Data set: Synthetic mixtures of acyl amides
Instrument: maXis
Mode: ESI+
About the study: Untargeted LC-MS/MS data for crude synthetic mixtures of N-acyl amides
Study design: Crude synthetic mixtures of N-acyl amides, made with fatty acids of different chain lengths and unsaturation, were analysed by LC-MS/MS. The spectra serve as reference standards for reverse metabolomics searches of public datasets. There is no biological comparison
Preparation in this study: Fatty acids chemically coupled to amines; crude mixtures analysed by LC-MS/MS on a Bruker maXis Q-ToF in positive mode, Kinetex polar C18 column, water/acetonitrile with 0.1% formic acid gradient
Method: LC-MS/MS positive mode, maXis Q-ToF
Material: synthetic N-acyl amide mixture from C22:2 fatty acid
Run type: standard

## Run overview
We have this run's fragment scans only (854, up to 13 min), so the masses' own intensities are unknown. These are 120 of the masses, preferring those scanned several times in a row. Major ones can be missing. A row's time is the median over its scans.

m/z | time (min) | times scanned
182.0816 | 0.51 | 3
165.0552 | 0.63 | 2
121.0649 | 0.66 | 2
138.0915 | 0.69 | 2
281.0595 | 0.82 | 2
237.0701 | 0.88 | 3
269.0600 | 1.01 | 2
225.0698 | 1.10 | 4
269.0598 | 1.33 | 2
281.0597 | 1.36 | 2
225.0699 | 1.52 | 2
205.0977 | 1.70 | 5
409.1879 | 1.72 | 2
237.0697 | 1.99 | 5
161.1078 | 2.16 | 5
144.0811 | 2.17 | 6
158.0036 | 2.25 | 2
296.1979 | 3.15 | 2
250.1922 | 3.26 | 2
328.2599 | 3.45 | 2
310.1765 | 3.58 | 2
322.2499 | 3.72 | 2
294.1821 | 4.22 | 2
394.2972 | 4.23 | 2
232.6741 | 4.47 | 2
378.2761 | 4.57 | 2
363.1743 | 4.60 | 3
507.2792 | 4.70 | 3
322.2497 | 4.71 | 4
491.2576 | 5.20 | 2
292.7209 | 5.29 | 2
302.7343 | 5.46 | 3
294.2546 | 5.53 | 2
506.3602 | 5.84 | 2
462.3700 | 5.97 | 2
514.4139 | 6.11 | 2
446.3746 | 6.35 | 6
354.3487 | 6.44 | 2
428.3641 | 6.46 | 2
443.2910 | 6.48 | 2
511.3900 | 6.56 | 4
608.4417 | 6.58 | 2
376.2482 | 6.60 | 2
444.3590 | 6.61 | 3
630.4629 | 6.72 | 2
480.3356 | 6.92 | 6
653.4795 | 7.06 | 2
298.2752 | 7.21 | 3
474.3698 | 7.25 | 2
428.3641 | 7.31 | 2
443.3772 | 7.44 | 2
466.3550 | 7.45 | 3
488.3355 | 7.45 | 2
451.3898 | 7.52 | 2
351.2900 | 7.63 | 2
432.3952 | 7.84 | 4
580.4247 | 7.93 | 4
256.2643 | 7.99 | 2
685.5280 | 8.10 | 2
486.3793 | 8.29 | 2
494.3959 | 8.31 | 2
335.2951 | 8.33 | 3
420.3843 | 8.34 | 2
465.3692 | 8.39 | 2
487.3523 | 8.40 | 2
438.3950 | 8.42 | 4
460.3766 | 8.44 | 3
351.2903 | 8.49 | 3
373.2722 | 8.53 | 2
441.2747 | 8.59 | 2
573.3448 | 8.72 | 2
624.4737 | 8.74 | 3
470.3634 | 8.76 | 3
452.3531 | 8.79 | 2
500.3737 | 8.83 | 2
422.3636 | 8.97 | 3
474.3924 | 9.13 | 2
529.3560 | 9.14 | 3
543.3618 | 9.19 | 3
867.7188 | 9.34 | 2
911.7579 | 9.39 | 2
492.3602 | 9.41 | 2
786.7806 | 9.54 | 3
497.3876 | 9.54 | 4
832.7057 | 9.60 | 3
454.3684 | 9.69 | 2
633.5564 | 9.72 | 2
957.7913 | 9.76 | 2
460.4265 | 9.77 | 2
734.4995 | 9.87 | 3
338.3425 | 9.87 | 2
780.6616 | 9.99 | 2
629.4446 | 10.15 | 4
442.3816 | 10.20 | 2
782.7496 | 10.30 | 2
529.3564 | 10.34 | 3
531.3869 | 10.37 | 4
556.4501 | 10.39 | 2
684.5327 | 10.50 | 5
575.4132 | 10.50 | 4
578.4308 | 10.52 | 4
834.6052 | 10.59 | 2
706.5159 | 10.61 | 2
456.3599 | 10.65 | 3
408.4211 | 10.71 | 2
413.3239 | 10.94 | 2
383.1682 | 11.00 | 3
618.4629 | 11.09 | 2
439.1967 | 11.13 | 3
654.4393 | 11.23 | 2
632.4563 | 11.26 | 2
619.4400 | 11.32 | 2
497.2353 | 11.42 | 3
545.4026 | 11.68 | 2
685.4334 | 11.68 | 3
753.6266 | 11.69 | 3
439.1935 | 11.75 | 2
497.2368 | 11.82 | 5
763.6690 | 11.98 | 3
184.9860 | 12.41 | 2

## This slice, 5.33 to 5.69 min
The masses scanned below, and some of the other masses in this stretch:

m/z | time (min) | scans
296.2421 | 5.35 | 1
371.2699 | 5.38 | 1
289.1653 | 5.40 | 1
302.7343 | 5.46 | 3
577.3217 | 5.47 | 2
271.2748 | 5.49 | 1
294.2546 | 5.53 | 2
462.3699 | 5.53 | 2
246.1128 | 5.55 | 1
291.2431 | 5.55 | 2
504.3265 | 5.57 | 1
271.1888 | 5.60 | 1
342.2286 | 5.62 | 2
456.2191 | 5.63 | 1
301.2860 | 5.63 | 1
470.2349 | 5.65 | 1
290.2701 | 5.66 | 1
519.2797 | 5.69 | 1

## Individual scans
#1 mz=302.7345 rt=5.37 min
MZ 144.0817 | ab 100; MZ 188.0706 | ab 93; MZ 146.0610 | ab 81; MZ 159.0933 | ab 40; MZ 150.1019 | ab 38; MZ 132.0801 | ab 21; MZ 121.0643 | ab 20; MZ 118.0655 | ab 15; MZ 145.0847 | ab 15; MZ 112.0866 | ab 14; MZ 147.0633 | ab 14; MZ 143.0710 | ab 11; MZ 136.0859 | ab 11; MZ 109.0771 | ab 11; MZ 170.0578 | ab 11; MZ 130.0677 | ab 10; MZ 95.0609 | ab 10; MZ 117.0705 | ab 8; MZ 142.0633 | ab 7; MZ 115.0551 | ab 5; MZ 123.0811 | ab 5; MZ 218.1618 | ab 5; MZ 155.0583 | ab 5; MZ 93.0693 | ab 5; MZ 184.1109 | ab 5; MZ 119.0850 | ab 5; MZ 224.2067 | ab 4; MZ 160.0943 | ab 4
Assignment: Low-mass fragments fit 95.0609 C5H7N2+.

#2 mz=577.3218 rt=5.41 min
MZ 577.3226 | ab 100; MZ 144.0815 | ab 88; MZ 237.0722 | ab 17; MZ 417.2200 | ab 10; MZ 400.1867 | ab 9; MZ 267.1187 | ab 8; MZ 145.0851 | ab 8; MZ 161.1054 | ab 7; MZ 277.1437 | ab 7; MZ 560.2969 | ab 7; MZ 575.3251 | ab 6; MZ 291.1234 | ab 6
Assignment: Candidate ion formulas, none certain: C29H45N4O8+ 0.11.

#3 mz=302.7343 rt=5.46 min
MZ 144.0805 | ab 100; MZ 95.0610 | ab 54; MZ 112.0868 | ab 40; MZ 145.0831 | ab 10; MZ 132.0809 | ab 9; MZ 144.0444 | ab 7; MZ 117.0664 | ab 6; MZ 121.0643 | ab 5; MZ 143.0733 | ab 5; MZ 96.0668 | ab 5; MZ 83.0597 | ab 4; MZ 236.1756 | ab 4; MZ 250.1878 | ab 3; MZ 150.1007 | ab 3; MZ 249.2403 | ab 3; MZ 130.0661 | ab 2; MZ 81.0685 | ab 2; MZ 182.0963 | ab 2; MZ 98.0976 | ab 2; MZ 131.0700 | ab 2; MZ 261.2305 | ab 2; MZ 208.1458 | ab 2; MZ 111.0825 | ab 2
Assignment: Low-mass fragments fit 95.0610 C5H7N2+.

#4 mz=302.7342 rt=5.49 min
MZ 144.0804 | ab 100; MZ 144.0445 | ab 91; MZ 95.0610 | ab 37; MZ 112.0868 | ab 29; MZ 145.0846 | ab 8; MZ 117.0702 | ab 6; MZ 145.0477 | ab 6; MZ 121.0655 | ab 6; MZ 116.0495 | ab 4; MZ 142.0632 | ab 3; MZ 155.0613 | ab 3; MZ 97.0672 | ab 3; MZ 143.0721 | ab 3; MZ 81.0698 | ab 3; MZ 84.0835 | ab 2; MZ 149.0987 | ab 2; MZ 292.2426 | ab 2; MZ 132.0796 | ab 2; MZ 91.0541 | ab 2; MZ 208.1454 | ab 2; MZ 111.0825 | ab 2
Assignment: Low-mass fragments fit 95.0610 C5H7N2+.

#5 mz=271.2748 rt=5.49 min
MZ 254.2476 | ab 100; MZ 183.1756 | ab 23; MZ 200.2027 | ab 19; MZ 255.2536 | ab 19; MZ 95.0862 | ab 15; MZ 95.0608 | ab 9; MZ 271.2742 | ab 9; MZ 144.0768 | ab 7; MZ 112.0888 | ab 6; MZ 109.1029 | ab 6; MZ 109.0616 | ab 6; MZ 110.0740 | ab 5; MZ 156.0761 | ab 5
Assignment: Tentative composition C16H35N2O+. This spectrum alone may not be enough to confirm it. Estimated probability 0.72.
Structure candidates for C16H34N2O [M+H]+, most likely first:
putrescine-C12:0, CCCCCCCCCCCC(=O)NCCCCN 52%
none of these 48%
Annotated peaks:
m/z 271.2742 C16H35N2O+ (precursor)
m/z 254.2476 C16H32NO+ (NH3 lost)
m/z 183.1756 C12H23O+ (C4H12N2 lost)
m/z 95.0862 C7H11+

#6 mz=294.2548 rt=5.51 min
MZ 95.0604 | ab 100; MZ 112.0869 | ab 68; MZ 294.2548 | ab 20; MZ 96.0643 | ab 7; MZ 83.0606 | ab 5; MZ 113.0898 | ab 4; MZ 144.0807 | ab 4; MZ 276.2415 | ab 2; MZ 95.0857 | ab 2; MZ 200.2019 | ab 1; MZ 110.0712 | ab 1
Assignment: Likely formula C17H31N3O ([M+H]+, ion C17H32N3O+). Estimated probability 0.98. Likely class: Fatty Acyls.
Annotated peaks:
m/z 294.2548 C17H32N3O+ (precursor)
m/z 112.0869 C5H10N3+
m/z 95.0604 C5H7N2+
m/z 83.0606 C4H7N2+

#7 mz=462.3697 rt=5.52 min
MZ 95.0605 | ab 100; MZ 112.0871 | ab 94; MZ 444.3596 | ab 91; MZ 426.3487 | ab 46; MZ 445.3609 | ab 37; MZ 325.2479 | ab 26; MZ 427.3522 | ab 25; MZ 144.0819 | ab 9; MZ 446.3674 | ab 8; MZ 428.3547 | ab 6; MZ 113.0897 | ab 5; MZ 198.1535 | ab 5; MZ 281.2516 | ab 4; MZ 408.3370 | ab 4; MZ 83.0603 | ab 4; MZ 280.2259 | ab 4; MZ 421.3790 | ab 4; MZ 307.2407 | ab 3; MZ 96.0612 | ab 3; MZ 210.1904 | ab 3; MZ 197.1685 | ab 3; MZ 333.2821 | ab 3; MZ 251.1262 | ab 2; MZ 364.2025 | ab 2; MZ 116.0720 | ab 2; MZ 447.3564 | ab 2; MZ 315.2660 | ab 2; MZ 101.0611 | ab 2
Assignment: Composition C27H48N3O3+; not identified further. Estimated probability 0.97. Likely class: Fatty Acyls.
Annotated peaks:
m/z 444.3596 C27H46N3O2+ (H2O lost)
m/z 426.3487 C27H44N3O+ (2 H2O lost)
m/z 408.3370 C27H42N3+ (3 H2O lost)
m/z 325.2479 C18H33N2O3+
m/z 112.0871 C5H10N3+
m/z 95.0605 C5H7N2+

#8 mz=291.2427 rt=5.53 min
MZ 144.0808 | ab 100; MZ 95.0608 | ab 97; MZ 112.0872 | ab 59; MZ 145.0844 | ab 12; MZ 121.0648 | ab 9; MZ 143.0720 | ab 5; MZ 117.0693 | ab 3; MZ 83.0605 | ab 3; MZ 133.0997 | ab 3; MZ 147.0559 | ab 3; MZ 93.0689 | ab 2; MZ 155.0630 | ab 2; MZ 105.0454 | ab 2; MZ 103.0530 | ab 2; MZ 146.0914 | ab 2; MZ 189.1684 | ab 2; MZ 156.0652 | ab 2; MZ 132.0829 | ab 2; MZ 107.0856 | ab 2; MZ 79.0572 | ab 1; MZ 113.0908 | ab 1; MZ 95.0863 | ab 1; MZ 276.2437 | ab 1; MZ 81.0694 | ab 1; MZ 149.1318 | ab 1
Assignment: Low-mass fragments fit 121.0648 C8H9O+, 95.0608 C5H7N2+.

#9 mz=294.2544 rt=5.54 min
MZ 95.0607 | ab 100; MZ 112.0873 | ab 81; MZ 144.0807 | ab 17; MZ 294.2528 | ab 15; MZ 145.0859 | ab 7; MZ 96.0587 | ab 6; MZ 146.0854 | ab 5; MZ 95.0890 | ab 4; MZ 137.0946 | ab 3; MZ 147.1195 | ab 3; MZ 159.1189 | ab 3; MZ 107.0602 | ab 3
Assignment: Likely formula C17H31N3O ([M+H]+, ion C17H32N3O+). Estimated probability 0.95. Likely class: Fatty Acyls.
Annotated peaks:
m/z 294.2528 C17H32N3O+ (precursor)
m/z 112.0873 C5H10N3+
m/z 95.0607 C5H7N2+

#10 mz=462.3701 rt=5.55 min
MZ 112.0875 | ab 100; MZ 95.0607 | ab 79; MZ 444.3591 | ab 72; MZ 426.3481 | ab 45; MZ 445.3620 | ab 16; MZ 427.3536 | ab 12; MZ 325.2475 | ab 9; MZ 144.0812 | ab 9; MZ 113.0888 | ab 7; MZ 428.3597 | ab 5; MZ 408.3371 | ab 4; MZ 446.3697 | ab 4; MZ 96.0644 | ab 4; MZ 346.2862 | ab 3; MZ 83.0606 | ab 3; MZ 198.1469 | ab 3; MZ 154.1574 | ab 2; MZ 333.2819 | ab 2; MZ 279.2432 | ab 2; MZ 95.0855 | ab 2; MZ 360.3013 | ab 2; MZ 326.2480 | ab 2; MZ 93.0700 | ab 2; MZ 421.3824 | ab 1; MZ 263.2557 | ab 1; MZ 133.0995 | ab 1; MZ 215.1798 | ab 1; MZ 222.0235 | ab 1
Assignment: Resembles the [M+H]+ spectrum of *NCCc1ncc[nH]1 with * = one 22:3 acyl chain (m/z 428.3635); the precursor differs by +H2O2. Likely C27H47N3O3, observed as [M+H]+. The formula is firmer than the structure.
Annotated peaks:
m/z 444.3591 C27H46N3O2+ (H2O lost)
m/z 112.0875 C5H10N3+
m/z 95.0607 C5H7N2+
m/z 83.0606 C4H7N2+

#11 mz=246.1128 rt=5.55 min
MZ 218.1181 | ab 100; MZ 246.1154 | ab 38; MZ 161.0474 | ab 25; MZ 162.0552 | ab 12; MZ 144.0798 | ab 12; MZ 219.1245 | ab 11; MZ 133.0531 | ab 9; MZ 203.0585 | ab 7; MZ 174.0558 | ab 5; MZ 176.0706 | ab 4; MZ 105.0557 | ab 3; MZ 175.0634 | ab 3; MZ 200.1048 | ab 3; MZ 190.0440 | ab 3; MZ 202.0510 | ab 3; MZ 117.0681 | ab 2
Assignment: Composition C14H16NO3+; not identified further. Estimated probability 0.98. Likely class: Quinolines and derivatives.
Annotated peaks:
m/z 246.1154 C14H16NO3+ (precursor)
m/z 218.1181 C13H16NO2+ (CO lost)
m/z 174.0558 C10H8NO2+ (C4H8O lost)
m/z 162.0552 C9H8NO2+ (C5H8O lost)
m/z 161.0474 C9H7NO2+•

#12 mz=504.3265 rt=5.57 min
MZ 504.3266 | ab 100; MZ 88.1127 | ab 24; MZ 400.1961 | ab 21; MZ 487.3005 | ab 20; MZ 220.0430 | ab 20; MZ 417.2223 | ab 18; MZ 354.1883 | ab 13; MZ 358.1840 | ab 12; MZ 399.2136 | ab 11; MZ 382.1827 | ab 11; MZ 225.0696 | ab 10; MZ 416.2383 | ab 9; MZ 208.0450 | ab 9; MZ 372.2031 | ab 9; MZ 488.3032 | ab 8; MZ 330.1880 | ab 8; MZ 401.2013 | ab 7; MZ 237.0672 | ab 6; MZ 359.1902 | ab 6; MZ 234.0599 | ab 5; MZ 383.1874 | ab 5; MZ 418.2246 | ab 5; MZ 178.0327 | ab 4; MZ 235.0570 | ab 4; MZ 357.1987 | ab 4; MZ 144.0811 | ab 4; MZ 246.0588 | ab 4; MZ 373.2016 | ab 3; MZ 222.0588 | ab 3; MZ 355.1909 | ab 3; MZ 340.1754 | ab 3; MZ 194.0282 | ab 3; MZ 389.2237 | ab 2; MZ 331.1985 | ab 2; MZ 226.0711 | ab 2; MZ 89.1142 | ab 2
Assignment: Losses from the precursor: NH3 to 487.3005. Low-mass fragments fit 88.1127 C5H14N+.

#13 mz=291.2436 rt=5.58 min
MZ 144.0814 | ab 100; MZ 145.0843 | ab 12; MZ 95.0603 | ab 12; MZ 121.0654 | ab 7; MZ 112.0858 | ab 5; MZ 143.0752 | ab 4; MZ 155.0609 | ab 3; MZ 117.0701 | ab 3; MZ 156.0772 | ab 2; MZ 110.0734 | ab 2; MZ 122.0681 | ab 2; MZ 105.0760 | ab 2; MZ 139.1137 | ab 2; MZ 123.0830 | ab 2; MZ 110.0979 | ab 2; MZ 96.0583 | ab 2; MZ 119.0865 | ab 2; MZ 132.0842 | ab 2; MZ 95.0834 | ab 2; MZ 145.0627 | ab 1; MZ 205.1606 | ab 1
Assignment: Candidate ion formulas, none certain: C18H31N2O+ 0.65. Top candidate: [M+H]+ of C18H30N2O. If C18H31N2O+: fragments: 121.0654 C8H9O+, 95.0603 C5H7N2+.

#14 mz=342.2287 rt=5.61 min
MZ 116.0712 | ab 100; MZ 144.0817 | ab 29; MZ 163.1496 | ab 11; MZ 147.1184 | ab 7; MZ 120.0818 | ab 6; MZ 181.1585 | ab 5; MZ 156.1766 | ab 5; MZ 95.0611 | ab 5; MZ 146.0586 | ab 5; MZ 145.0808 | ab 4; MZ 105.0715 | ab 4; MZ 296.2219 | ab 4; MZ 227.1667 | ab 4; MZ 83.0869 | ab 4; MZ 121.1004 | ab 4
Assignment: Likely formula C18H31NO5 ([M+H]+, ion C18H32NO5+). Estimated probability 0.96. Likely class: Carboxylic acids and derivatives.
Annotated peaks:
m/z 296.2219 C17H30NO3+ (CH2O2 lost)
m/z 181.1585 C12H21O+
m/z 120.0818 C8H10N+
m/z 116.0712 C5H10NO2+

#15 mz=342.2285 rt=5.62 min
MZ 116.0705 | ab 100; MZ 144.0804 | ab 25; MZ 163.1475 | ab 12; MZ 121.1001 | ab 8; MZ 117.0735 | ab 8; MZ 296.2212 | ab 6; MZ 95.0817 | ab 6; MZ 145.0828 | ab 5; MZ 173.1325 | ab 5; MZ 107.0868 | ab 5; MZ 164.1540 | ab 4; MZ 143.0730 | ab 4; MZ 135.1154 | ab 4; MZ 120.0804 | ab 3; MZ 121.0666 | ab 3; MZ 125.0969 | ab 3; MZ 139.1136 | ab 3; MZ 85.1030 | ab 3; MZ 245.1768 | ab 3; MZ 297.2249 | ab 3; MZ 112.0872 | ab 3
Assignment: Likely formula C18H31NO5 ([M+H]+, ion C18H32NO5+). Estimated probability 0.94. Likely class: Carboxylic acids and derivatives.
Annotated peaks:
m/z 296.2212 C17H30NO3+ (CH2O2 lost)
m/z 173.1325 C13H17+
m/z 163.1475 C12H19+
m/z 116.0705 C5H10NO2+

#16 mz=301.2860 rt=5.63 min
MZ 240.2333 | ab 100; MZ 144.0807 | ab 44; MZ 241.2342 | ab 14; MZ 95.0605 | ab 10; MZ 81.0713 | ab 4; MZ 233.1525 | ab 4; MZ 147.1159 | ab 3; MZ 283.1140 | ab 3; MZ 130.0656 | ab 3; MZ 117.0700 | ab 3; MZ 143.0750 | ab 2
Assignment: Tentative composition C17H37N2O2+. Estimated probability 0.56.
Structure candidates for C17H36N2O2 [M+H]+, most likely first:
lauramidopropyl dimethylamine oxide, CCCCCCCCCCCC(=O)NCCC[N+](C)(C)[O-] 42%
none of these 58%
Annotated peaks:
m/z 240.2333 C15H30NO+ (C2H7NO lost)
m/z 95.0605 C5H7N2+

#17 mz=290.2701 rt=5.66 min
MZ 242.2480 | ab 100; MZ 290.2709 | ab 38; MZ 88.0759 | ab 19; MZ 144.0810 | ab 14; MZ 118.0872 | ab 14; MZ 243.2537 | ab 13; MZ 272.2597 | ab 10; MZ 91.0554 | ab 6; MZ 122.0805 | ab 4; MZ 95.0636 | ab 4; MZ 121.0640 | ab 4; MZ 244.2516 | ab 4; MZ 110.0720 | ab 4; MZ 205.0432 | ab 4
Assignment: Tentative composition C16H36NO3+. Estimated probability 0.50.
Structure candidates for C16H36NO3 [M]+, most likely first:
dodecyl-hydroxy-bis(2-hydroxyethyl)azanium, CCCCCCCCCCCC[N+](O)(CCO)CCO 43%
none of these 57%
Annotated peaks:
m/z 290.2709 C16H36NO3+ (precursor)
m/z 272.2597 C16H34NO2+ (H2O lost)
m/z 242.2480 C15H32NO+ (CH4O2 lost)
m/z 122.0805 C4H12NO3+
m/z 118.0872 C5H12NO2+
m/z 91.0554 C7H7+
m/z 88.0759 C4H10NO+

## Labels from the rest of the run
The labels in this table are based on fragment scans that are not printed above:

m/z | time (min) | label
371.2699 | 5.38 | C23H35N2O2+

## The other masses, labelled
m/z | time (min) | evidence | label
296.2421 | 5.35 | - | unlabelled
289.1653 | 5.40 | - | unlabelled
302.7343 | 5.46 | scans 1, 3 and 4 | unlabelled
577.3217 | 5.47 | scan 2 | unlabelled
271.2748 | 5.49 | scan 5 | tentatively C16H35N2O+
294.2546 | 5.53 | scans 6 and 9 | probably C17H31N3O [M+H]+
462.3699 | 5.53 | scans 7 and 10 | probably C27H47N3O3 [M+H]+
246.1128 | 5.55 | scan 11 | C14H16NO3+
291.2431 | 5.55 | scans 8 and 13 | unlabelled
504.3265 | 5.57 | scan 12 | unlabelled
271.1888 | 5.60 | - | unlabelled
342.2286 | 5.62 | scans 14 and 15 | probably C18H31NO5 [M+H]+
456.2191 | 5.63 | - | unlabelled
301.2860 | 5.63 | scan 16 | tentatively C17H37N2O2+
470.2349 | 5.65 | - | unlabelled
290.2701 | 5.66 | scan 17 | tentatively C16H36NO3+
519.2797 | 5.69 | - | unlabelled